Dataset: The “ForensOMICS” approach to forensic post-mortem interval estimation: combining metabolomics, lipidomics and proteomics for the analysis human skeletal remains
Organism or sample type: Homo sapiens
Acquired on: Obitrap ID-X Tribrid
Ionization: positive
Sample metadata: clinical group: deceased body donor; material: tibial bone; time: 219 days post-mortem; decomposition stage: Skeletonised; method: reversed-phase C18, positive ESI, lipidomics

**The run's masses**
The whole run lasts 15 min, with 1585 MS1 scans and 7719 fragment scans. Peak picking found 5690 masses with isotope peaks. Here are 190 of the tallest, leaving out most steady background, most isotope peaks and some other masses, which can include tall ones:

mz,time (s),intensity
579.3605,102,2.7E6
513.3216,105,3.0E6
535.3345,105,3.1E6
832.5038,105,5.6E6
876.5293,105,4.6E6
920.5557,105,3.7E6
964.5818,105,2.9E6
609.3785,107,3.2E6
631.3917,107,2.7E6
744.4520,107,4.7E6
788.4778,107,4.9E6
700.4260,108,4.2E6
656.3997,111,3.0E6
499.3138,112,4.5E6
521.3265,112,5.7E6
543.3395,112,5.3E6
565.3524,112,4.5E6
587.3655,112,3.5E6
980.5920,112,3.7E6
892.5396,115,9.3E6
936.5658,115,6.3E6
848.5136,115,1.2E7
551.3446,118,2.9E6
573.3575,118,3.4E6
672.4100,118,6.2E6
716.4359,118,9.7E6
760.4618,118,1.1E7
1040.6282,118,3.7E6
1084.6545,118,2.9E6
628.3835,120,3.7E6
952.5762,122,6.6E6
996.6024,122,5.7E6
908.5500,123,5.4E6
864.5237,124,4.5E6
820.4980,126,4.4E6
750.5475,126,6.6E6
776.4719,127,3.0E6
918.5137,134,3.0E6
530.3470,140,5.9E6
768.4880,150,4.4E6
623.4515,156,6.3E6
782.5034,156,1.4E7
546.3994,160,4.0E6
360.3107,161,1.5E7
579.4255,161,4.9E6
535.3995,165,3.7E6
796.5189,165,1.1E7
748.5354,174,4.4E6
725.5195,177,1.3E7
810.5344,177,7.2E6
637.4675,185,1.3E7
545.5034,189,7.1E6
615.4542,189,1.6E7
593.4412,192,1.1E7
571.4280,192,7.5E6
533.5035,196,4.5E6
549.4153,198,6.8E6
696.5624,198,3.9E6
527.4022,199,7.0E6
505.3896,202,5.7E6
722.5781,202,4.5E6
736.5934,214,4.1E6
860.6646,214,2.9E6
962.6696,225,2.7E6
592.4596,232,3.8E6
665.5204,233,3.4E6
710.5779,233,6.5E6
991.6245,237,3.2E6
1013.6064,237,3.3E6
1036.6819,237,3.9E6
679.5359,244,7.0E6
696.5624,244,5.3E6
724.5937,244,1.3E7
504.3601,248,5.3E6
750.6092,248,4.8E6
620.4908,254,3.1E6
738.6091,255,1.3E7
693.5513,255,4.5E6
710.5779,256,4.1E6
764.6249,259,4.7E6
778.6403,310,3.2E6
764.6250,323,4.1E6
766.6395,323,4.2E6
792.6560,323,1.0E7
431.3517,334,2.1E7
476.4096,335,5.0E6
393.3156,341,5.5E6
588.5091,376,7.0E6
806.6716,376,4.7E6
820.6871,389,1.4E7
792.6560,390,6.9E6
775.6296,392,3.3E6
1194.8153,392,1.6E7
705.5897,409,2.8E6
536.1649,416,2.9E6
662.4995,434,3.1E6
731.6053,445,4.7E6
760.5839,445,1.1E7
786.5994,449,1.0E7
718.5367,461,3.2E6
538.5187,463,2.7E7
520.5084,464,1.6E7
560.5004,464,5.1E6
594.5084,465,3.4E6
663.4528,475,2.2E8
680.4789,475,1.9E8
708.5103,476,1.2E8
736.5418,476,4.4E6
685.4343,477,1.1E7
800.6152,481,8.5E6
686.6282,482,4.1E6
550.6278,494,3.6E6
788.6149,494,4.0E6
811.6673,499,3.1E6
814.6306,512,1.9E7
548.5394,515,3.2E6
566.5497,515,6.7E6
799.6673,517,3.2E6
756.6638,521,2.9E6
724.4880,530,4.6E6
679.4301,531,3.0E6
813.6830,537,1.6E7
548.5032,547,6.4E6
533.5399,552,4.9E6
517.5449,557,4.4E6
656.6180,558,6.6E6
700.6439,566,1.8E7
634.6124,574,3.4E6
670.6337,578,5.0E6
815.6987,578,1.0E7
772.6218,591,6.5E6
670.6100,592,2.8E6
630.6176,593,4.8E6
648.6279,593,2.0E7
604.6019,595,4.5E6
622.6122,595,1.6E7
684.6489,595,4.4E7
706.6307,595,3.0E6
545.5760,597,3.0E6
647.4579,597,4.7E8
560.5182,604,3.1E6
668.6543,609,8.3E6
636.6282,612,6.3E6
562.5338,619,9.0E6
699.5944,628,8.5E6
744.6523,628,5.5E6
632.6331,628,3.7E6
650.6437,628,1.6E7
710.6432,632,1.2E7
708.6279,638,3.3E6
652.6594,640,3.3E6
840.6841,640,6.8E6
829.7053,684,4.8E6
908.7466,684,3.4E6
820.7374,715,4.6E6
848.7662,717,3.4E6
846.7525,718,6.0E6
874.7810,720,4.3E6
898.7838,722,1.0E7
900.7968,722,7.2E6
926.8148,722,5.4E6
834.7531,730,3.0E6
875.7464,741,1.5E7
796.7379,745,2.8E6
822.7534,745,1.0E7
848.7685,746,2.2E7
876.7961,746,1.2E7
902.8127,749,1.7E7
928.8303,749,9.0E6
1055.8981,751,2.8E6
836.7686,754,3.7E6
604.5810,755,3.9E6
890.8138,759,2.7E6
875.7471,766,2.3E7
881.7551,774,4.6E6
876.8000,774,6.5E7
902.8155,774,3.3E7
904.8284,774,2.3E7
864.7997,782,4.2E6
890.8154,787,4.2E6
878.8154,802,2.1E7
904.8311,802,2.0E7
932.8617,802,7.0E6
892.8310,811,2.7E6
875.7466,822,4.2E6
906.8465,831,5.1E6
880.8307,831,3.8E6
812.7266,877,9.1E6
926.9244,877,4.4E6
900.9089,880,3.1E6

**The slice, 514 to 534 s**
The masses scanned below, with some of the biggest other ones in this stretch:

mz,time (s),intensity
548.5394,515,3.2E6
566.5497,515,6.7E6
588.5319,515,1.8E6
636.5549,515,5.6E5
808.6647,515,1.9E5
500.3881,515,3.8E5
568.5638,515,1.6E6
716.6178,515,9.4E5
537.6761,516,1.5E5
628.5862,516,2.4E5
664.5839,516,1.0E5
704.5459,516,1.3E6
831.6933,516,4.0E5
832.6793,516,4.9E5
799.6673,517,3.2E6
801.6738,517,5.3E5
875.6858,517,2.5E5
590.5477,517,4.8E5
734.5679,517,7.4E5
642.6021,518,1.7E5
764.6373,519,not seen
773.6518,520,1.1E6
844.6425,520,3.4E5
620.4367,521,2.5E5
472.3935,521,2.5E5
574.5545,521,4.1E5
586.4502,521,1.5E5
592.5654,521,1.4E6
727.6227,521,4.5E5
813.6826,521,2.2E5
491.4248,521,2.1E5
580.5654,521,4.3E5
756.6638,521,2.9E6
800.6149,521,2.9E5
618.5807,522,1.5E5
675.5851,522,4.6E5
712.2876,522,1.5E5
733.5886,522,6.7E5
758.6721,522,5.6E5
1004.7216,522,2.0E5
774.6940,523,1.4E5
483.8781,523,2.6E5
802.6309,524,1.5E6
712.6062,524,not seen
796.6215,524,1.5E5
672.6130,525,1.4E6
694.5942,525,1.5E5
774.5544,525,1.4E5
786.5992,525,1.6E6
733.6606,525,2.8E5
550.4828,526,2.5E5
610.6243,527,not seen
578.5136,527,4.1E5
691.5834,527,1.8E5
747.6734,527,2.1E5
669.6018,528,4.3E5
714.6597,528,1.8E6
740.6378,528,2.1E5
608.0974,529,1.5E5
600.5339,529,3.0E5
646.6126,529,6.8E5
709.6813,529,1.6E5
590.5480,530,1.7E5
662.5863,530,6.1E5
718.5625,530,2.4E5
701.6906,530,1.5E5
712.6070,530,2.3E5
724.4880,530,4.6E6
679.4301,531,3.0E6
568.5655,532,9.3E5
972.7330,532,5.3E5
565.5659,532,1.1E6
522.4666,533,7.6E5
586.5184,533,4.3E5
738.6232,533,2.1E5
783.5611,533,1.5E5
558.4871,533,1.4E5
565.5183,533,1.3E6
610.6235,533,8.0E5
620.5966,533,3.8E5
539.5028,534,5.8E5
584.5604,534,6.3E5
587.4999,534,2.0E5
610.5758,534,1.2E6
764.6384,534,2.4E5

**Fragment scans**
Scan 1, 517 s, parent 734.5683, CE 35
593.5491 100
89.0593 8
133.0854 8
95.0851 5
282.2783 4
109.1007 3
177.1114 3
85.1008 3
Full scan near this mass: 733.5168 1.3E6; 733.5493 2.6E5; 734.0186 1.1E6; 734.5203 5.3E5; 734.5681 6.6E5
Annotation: Composition C40H81NO8P+; not identified further.
Fragment ions: 95.0851 C7H11+; 593.5491 C38H73O4+ (loss of C2H8NO4P)

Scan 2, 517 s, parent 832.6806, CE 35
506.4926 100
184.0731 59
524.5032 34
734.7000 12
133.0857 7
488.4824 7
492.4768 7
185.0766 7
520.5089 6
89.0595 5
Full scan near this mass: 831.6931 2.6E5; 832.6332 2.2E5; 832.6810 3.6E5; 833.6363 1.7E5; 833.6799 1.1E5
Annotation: [M+H]+ of PC 39:0, C47H94NO8P (rule-based lipid annotation).
Fragment ions: 184.0731 C5H15NO4P+; 488.4824 C33H62NO+; 492.4768 C32H62NO2+; 506.4926 C33H64NO2+; 520.5089 C34H66NO2+; 524.5032 C33H66NO3+; 734.7000 C47H92NO4+ (loss of H3PO4)

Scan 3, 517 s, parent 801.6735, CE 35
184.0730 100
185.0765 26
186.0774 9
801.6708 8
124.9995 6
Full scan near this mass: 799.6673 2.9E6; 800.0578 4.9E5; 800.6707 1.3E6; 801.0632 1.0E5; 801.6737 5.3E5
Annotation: Probably SM 41:2;O2, C46H91N2O6P, as [M+H]+. The selected precursor is its M+2 isotope peak.

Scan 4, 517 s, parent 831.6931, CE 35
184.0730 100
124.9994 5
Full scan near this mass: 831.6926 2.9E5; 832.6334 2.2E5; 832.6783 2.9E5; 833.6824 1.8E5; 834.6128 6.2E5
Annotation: Likely formula C47H95N2O7P ([M+H]+, ion C47H96N2O7P+).
Fragment ions: 124.9994 C2H6O4P+; 184.0730 C5H15NO4P+

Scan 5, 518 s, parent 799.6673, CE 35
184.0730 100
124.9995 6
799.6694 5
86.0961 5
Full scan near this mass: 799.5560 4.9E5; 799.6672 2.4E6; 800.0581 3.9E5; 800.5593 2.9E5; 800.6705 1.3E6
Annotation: Level 3: SM 41:2;O2 | C46H91N2O6P | [M+H]+.
Fragment ions: 86.0961 C5H12N+; 124.9995 C2H6O4P+; 184.0730 C5H15NO4P+; 799.6694 C46H92N2O6P+ precursor

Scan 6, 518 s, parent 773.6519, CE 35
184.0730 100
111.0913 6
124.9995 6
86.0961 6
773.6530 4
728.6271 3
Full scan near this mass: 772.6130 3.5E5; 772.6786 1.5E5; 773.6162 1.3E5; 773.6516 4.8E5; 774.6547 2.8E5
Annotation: Level 3: SM 39:1;O2 | C44H89N2O6P | [M+H]+. Only the total of carbons and double bonds is known.
Fragment ions: 86.0961 C5H12N+; 111.0913 C6H11N2+; 124.9995 C2H6O4P+; 184.0730 C5H15NO4P+; 773.6530 C44H90N2O6P+ precursor

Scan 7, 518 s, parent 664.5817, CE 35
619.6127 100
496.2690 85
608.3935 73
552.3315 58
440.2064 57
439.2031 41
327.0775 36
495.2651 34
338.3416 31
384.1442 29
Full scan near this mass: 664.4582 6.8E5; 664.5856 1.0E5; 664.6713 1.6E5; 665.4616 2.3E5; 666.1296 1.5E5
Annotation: Composition C39H79NNaO5+; not identified further. This ion alone may not settle the call. Some main peaks are unassigned, so the spectrum may be mixed. The spectrum may be mixed.

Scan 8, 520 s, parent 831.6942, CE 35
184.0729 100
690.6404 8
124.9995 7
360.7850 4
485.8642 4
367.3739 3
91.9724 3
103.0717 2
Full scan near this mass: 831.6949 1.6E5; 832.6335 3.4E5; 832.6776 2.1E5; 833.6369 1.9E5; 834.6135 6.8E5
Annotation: Likely formula C47H95N2O7P ([M+H]+, ion C47H96N2O7P+). A better scan would help confirm this.
Fragment ions: 124.9995 C2H6O4P+; 184.0729 C5H15NO4P+

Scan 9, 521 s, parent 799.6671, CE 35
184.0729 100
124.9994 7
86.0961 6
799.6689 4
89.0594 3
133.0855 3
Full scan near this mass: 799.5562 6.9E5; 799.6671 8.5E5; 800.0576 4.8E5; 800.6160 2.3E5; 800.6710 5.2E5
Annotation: Lipid SM 41:2;O2 (C46H91N2O6P, [M+H]+); chains and positions are not fixed.
Fragment ions: 86.0961 C5H12N+; 124.9994 C2H6O4P+; 184.0729 C5H15NO4P+; 799.6689 C46H92N2O6P+ precursor

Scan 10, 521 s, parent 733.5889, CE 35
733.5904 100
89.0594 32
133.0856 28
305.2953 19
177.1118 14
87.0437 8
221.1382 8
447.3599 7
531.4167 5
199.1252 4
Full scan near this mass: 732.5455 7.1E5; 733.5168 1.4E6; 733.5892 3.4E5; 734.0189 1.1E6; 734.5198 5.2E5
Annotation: Fragments with one fitting formula: 89.0594 C4H9O2+, 87.0437 C4H7O2+. Possible markers: 89.0594 (polyethylene glycol unit). Formula: undetermined. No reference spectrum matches. The spectrum may be mixed.

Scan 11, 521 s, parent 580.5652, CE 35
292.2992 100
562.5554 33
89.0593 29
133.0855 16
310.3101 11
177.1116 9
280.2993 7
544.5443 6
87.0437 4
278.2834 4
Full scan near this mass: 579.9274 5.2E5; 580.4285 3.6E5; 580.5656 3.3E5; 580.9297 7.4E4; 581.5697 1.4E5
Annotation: Tentatively the lipid Cer 37:1;O2 (C37H73NO3, [M+H]+). The spectrum may be mixed.
Fragment ions: 280.2993 C19H38N+; 292.2992 C20H38N+; 310.3101 C20H40NO+; 544.5443 C37H70NO+ (loss of 2 H2O); 562.5554 C37H72NO2+ (loss of H2O)

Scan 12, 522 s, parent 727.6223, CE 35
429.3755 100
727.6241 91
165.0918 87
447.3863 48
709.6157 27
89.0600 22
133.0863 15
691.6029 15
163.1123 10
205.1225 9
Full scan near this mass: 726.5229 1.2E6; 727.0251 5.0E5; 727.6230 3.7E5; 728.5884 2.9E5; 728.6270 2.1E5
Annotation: Fragments with one fitting formula: 89.0600 C4H9O2+. Possible markers: 89.0600 (polyethylene glycol unit). Formula: undetermined. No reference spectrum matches. The spectrum may be mixed.

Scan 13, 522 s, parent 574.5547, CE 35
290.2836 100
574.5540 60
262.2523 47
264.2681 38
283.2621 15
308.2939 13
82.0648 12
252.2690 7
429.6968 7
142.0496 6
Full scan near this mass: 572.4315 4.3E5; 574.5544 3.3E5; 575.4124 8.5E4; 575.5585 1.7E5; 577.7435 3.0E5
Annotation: Composition C38H72NO2+; not identified further.
Fragment ions: 82.0648 C5H8N+; 262.2523 C18H32N+; 264.2681 C18H34N+; 283.2621 C18H35O2+; 290.2836 C20H36N+; 308.2939 C20H38NO+; 574.5540 C38H72NO2+ precursor

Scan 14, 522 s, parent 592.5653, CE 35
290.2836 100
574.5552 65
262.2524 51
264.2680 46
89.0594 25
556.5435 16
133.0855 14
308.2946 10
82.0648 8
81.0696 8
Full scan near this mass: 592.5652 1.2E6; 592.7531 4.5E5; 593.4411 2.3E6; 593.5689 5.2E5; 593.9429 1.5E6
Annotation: Lipid: Cer 38:2;O2 (C38H73NO3, [M+H]+). Only the total of carbons and double bonds is known.
Fragment ions: 81.0696 C6H9+; 82.0648 C5H8N+; 262.2524 C18H32N+; 264.2680 C18H34N+; 290.2836 C20H36N+; 308.2946 C20H38NO+; 556.5435 C38H70NO+ (loss of 2 H2O); 574.5552 C38H72NO2+ (loss of H2O)

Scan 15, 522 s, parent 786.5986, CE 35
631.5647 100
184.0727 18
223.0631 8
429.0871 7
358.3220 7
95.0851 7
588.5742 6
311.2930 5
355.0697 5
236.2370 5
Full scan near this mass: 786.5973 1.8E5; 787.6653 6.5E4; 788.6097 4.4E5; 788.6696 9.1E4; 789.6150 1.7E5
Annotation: Composition C44H85NO8P+; not identified further.
Fragment ions: 95.0851 C7H11+; 184.0727 C5H15NO4P+; 236.2370 C16H30N+; 311.2930 C20H39O2+; 631.5647 C41H75O4+ (loss of C3H10NO4P)

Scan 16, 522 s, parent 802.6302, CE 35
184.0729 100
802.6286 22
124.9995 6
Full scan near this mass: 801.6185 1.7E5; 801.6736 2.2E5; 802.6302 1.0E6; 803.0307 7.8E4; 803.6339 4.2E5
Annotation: Likely formula C45H88NO8P ([M+H]+, ion C45H89NO8P+).
Fragment ions: 124.9995 C2H6O4P+; 184.0729 C5H15NO4P+; 802.6286 C45H89NO8P+ precursor

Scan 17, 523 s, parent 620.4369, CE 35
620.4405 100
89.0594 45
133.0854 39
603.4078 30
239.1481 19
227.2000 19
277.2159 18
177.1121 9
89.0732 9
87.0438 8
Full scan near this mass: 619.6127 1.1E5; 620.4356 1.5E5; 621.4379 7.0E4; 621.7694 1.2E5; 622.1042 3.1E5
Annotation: Fragments with one fitting formula: 89.0594 C4H9O2+, 87.0438 C4H7O2+. Possible markers: 89.0594 (polyethylene glycol unit). Formula: undetermined. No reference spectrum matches. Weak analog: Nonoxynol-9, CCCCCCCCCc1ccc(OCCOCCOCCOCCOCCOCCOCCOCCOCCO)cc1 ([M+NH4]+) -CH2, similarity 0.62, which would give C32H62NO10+.

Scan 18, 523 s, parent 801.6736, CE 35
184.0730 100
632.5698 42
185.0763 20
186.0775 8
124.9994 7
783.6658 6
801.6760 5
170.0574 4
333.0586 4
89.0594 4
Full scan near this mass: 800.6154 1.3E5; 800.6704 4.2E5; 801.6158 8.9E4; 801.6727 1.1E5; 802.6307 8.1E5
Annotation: Probably SM 41:2;O2, C46H91N2O6P, as [M+H]+. The selected precursor is its M+2 isotope peak. The spectrum may be mixed.

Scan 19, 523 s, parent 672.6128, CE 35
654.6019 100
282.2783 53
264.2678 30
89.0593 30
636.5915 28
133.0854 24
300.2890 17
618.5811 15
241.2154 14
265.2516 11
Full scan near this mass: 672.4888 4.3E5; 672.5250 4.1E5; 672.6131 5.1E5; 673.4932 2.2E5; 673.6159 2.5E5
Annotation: Tentatively the lipid Cer 40:0;O5 (C40H81NO6, [M+H]+). The spectrum may be mixed.
Fragment ions: 241.2154 C15H29O2+; 264.2678 C18H34N+; 265.2516 C18H33O+; 282.2783 C18H36NO+; 300.2890 C18H38NO2+; 618.5811 C40H76NO3+ (loss of 3 H2O); 636.5915 C40H78NO4+ (loss of 2 H2O); 654.6019 C40H80NO5+ (loss of H2O)

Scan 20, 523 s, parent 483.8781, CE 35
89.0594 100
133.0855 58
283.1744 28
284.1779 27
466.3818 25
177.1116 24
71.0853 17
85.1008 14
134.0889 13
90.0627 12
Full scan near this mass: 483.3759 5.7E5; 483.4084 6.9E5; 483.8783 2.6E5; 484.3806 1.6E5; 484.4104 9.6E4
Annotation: Fragments with one fitting formula: 89.0594 C4H9O2+, 85.1008 C6H13+, 71.0853 C5H11+. Possible markers: 89.0594 (polyethylene glycol unit). Formula: undetermined. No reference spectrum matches. The spectrum may be mixed.

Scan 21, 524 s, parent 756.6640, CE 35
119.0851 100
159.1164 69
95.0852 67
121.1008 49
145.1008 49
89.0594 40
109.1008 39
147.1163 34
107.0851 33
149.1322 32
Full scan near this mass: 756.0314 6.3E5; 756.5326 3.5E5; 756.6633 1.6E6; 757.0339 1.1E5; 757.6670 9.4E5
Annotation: Best ion formula, uncertain: C52H86NO2+.
Fragment ions: 95.0852 C7H11+; 107.0851 C8H11+; 109.1008 C8H13+; 119.0851 C9H11+; 121.1008 C9H13+; 145.1008 C11H13+; 147.1163 C11H15+; 149.1322 C11H17+; 159.1164 C12H15+

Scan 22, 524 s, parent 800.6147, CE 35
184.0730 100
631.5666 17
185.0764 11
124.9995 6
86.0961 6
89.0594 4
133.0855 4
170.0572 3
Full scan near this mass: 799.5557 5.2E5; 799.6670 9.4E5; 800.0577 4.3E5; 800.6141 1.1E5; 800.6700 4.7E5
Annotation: Likely formula C45H86NO8P ([M+H]+, ion C45H87NO8P+). Class: Glycerophospholipids.
Fragment ions: 86.0961 C5H12N+; 124.9995 C2H6O4P+; 184.0730 C5H15NO4P+

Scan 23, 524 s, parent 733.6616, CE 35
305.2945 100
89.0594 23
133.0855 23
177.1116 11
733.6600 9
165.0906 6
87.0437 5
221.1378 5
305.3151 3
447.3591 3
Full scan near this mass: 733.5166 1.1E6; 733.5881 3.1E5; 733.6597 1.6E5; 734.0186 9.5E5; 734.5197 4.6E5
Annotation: Fragments with one fitting formula: 165.0906 C10H13O2+, 89.0594 C4H9O2+. Possible markers: 89.0594 (polyethylene glycol unit). Formula: undetermined. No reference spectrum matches. The spectrum may be mixed.

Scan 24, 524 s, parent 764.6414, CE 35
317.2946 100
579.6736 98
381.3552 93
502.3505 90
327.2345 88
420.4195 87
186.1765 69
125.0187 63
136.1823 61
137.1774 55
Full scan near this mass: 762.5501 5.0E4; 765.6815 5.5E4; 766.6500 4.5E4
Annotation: Best ion formula, uncertain: C46H86NO7+. A better scan would help confirm this.

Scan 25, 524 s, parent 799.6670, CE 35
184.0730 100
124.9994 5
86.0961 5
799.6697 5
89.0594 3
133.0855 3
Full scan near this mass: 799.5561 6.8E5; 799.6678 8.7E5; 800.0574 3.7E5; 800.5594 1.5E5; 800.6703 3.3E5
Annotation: Lipid SM 41:2;O2 (C46H91N2O6P, [M+H]+); chains and positions are not fixed.
Fragment ions: 86.0961 C5H12N+; 124.9994 C2H6O4P+; 184.0730 C5H15NO4P+; 799.6697 C46H92N2O6P+ precursor

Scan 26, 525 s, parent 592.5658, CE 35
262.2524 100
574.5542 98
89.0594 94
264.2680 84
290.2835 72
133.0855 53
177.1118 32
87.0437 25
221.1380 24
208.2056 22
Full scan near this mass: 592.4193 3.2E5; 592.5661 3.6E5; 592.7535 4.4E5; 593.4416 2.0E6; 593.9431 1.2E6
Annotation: Tentatively the lipid Cer 38:2;O2 (C38H73NO3, [M+H]+). The spectrum may be mixed.
Fragment ions: 87.0437 C4H7O2+; 208.2056 C14H26N+; 262.2524 C18H32N+; 264.2680 C18H34N+; 290.2835 C20H36N+; 574.5542 C38H72NO2+ (loss of H2O)

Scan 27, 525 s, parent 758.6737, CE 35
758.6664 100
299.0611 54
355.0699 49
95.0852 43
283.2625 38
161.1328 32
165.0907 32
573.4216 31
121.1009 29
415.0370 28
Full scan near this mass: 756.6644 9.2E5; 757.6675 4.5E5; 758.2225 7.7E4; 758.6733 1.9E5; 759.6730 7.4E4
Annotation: Fragments with one fitting formula: 165.0907 C10H13O2+, 121.1009 C9H13+, 95.0852 C7H11+. Formula: undetermined. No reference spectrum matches.

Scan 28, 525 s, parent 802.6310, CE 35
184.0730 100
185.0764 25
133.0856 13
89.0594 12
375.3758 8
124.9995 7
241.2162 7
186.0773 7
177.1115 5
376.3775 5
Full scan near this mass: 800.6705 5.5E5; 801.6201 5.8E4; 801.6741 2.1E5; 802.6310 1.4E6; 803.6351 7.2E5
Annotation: PC 37:1, C45H88NO8P, [M+H]+; phosphatidylcholine by its class-specific fragments.
Fragment ions: 124.9995 C2H6O4P+; 184.0730 C5H15NO4P+; 241.2162 C15H29O2+

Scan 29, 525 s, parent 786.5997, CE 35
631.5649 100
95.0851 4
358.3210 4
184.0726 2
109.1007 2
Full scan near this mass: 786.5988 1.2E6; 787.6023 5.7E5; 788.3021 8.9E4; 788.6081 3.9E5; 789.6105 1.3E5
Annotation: Composition C44H85NO8P+; not identified further.
Fragment ions: 95.0851 C7H11+; 631.5649 C41H75O4+ (loss of C3H10NO4P)

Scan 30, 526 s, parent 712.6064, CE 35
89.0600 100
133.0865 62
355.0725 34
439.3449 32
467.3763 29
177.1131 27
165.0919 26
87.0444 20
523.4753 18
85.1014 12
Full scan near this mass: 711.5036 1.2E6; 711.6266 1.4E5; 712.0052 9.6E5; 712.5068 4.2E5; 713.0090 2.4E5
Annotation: Best ion formula, uncertain: C42H82NO7+.
Fragment ions: 85.1014 C6H13+; 87.0444 C4H7O2+

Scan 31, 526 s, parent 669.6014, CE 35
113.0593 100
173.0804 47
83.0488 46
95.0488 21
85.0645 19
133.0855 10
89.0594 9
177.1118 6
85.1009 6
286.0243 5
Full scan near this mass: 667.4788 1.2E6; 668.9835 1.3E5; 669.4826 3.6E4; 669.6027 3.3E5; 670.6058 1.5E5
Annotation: Likely formula C41H80O6 ([M+H]+, ion C41H81O6+).
Fragment ions: 83.0488 C5H7O+; 85.0645 C5H9O+; 85.1009 C6H13+; 95.0488 C6H7O+; 113.0593 C6H9O2+; 173.0804 C8H13O4+

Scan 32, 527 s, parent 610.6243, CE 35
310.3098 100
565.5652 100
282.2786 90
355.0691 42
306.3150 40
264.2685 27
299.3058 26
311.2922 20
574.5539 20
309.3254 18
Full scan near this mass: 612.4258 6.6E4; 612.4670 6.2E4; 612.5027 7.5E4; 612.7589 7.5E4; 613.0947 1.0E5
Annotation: Neutral losses: C2H7N to 565.5652. Formula: undetermined. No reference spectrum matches.

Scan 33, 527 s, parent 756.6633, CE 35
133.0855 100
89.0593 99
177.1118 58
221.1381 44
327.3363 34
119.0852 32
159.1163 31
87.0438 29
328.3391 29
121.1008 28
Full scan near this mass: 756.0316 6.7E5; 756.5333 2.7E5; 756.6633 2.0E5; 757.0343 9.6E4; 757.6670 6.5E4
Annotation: Fragments with one fitting formula: 159.1163 C12H15+, 121.1008 C9H13+, 119.0852 C9H11+, 89.0593 C4H9O2+, 87.0438 C4H7O2+. Possible markers: 89.0593 (polyethylene glycol unit). Formula: undetermined. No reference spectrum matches. The spectrum may be mixed.

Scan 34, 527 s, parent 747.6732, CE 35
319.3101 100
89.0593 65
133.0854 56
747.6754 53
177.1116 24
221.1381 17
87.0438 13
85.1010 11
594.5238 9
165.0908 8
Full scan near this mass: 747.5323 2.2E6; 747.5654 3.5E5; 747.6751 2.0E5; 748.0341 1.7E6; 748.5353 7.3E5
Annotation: Fragments with one fitting formula: 165.0908 C10H13O2+, 89.0593 C4H9O2+, 87.0438 C4H7O2+, 85.1010 C6H13+. Possible markers: 89.0593 (polyethylene glycol unit). Formula: undetermined. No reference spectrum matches. The spectrum may be mixed.

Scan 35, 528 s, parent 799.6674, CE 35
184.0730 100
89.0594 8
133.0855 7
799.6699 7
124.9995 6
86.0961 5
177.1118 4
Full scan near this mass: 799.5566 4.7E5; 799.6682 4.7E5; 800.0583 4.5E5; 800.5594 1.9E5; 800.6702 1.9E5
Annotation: Lipid SM 41:2;O2 (C46H91N2O6P, [M+H]+); chains and positions are not fixed.
Fragment ions: 86.0961 C5H12N+; 124.9995 C2H6O4P+; 184.0730 C5H15NO4P+; 799.6699 C46H92N2O6P+ precursor

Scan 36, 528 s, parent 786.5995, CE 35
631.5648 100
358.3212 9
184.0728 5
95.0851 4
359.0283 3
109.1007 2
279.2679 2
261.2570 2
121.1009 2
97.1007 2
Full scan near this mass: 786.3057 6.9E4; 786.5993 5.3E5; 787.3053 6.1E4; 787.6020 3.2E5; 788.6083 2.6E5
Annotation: Composition C44H85NO8P+; not identified further.
Fragment ions: 184.0728 C5H15NO4P+; 631.5648 C41H75O4+ (loss of C3H10NO4P)

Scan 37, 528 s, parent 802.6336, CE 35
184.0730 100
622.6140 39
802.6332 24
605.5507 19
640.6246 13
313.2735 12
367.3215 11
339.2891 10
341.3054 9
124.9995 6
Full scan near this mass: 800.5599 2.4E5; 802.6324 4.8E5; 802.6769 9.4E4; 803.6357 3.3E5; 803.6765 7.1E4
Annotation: Level 3: PC 37:1 | C45H88NO8P | [M+H]+. Sum composition; the individual chains are not resolved.
Fragment ions: 124.9995 C2H6O4P+; 184.0730 C5H15NO4P+; 313.2735 C19H37O3+; 339.2891 C21H39O3+; 367.3215 C26H41N+•; 802.6332 C45H89NO8P+ precursor

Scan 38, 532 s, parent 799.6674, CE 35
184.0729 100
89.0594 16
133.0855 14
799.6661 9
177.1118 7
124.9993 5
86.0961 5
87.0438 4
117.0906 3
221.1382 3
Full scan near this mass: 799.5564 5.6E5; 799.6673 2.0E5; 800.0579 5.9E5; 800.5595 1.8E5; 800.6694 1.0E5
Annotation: Lipid SM 41:2;O2 (C46H91N2O6P, [M+H]+); chains and positions are not fixed.
Fragment ions: 86.0961 C5H12N+; 124.9993 C2H6O4P+; 184.0729 C5H15NO4P+; 799.6661 C46H92N2O6P+ precursor

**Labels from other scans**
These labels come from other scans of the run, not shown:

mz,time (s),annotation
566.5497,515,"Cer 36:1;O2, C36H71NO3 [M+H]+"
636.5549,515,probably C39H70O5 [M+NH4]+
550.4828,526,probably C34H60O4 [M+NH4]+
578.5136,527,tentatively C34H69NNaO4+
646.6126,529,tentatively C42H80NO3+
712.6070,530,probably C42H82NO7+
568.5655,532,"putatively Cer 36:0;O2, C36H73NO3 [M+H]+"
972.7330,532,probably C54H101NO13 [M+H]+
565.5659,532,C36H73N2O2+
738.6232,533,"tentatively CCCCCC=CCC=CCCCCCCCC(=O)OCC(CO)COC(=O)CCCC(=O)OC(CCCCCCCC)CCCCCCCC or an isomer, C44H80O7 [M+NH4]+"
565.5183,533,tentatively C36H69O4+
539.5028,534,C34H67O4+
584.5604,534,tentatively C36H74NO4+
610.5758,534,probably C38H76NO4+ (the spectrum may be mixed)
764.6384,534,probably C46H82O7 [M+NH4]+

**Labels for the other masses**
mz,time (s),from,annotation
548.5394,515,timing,probably [M+H-H2O]+ of the molecule that gives 566.5497 (Cer 36:1;O2)
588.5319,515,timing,probably [M+Na]+ of the molecule that gives 566.5497 (Cer 36:1;O2)
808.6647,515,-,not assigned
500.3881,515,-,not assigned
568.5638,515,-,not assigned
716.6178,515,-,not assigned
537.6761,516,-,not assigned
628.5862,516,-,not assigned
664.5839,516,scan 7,probably C39H79NNaO5+ (the spectrum may be mixed)
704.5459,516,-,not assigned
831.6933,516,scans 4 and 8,probably C47H95N2O7P [M+H]+
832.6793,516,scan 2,"PC 39:0, C47H94NO8P [M+H]+"
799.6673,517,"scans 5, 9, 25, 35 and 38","SM 41:2;O2, C46H91N2O6P [M+H]+"
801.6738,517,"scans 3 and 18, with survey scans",probably an isotope peak of 799.6673
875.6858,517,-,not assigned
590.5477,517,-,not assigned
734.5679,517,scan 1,C40H81NO8P+
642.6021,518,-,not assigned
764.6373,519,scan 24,"tentatively C46H86NO7+ (not in the survey scan, so doubtful)"
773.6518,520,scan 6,"SM 39:1;O2, C44H89N2O6P [M+H]+"
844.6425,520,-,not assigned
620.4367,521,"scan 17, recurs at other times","not assigned (perhaps background, or a peak's tail)"
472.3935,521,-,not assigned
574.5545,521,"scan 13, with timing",probably [M+H-H2O]+ of the molecule that gives 592.5654 (Cer 38:2;O2)
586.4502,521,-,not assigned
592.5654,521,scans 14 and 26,"Cer 38:2;O2, C38H73NO3 [M+H]+"
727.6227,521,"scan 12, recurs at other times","not assigned (perhaps background, or a peak's tail)"
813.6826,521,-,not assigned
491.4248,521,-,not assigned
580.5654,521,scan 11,"tentatively Cer 37:1;O2, C37H73NO3 [M+H]+ (the spectrum may be mixed)"
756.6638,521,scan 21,tentatively C52H86NO2+
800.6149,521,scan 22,probably C45H86NO8P [M+H]+
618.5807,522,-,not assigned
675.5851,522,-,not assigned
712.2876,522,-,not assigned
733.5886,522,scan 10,not assigned
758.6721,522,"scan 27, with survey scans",probably an isotope peak of 756.6638
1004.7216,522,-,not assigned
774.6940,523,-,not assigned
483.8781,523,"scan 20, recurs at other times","not assigned (perhaps background, or a peak's tail)"
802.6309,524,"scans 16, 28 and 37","PC 37:1, C45H88NO8P [M+H]+"
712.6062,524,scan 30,"tentatively C42H82NO7+ (not in the survey scan, so doubtful)"
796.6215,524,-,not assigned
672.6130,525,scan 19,"tentatively Cer 40:0;O5, C40H81NO6 [M+H]+ (the spectrum may be mixed)"
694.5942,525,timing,probably [M+Na]+ of the molecule that gives 672.6130 (tentatively Cer 40:0;O5)
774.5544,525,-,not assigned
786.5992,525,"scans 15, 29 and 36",C44H85NO8P+
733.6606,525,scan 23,not assigned
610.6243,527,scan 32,not assigned
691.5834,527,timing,probably [M+Na]+ of the molecule that gives 669.6018 (C41H80O6)
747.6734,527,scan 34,not assigned
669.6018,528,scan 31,probably C41H80O6 [M+H]+
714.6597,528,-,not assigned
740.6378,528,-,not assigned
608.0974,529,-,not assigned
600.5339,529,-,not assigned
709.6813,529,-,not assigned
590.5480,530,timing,probably [M+Na]+ of the molecule that gives 568.5655 (putatively Cer 36:0;O2)
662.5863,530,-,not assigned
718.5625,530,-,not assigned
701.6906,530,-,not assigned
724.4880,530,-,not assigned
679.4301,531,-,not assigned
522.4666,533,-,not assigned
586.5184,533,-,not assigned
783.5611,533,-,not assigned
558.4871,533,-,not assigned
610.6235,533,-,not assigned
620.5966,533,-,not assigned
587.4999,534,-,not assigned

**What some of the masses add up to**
- At 515 s, 3 masses probably come from one molecule, Cer 36:1;O2 (C36H71NO3): 566.5497 [M+H]+, 588.5319 [M+Na]+ and 548.5394 [M+H-H2O]+.
- At 521 s, 2 masses probably come from one molecule, Cer 38:2;O2 (C38H73NO3): 592.5654 [M+H]+ and 574.5545 [M+H-H2O]+.
- At 525 s, 2 masses probably come from one molecule, tentatively Cer 40:0;O5 (C40H81NO6): 672.6130 [M+H]+ and 694.5942 [M+Na]+.
- At 528 s, 2 masses probably come from one molecule, C41H80O6: 669.6018 [M+H]+ and 691.5834 [M+Na]+.
- At 532 s, 2 masses probably come from one molecule, putatively Cer 36:0;O2 (C36H73NO3): 568.5655 [M+H]+ and 590.5480 [M+Na]+.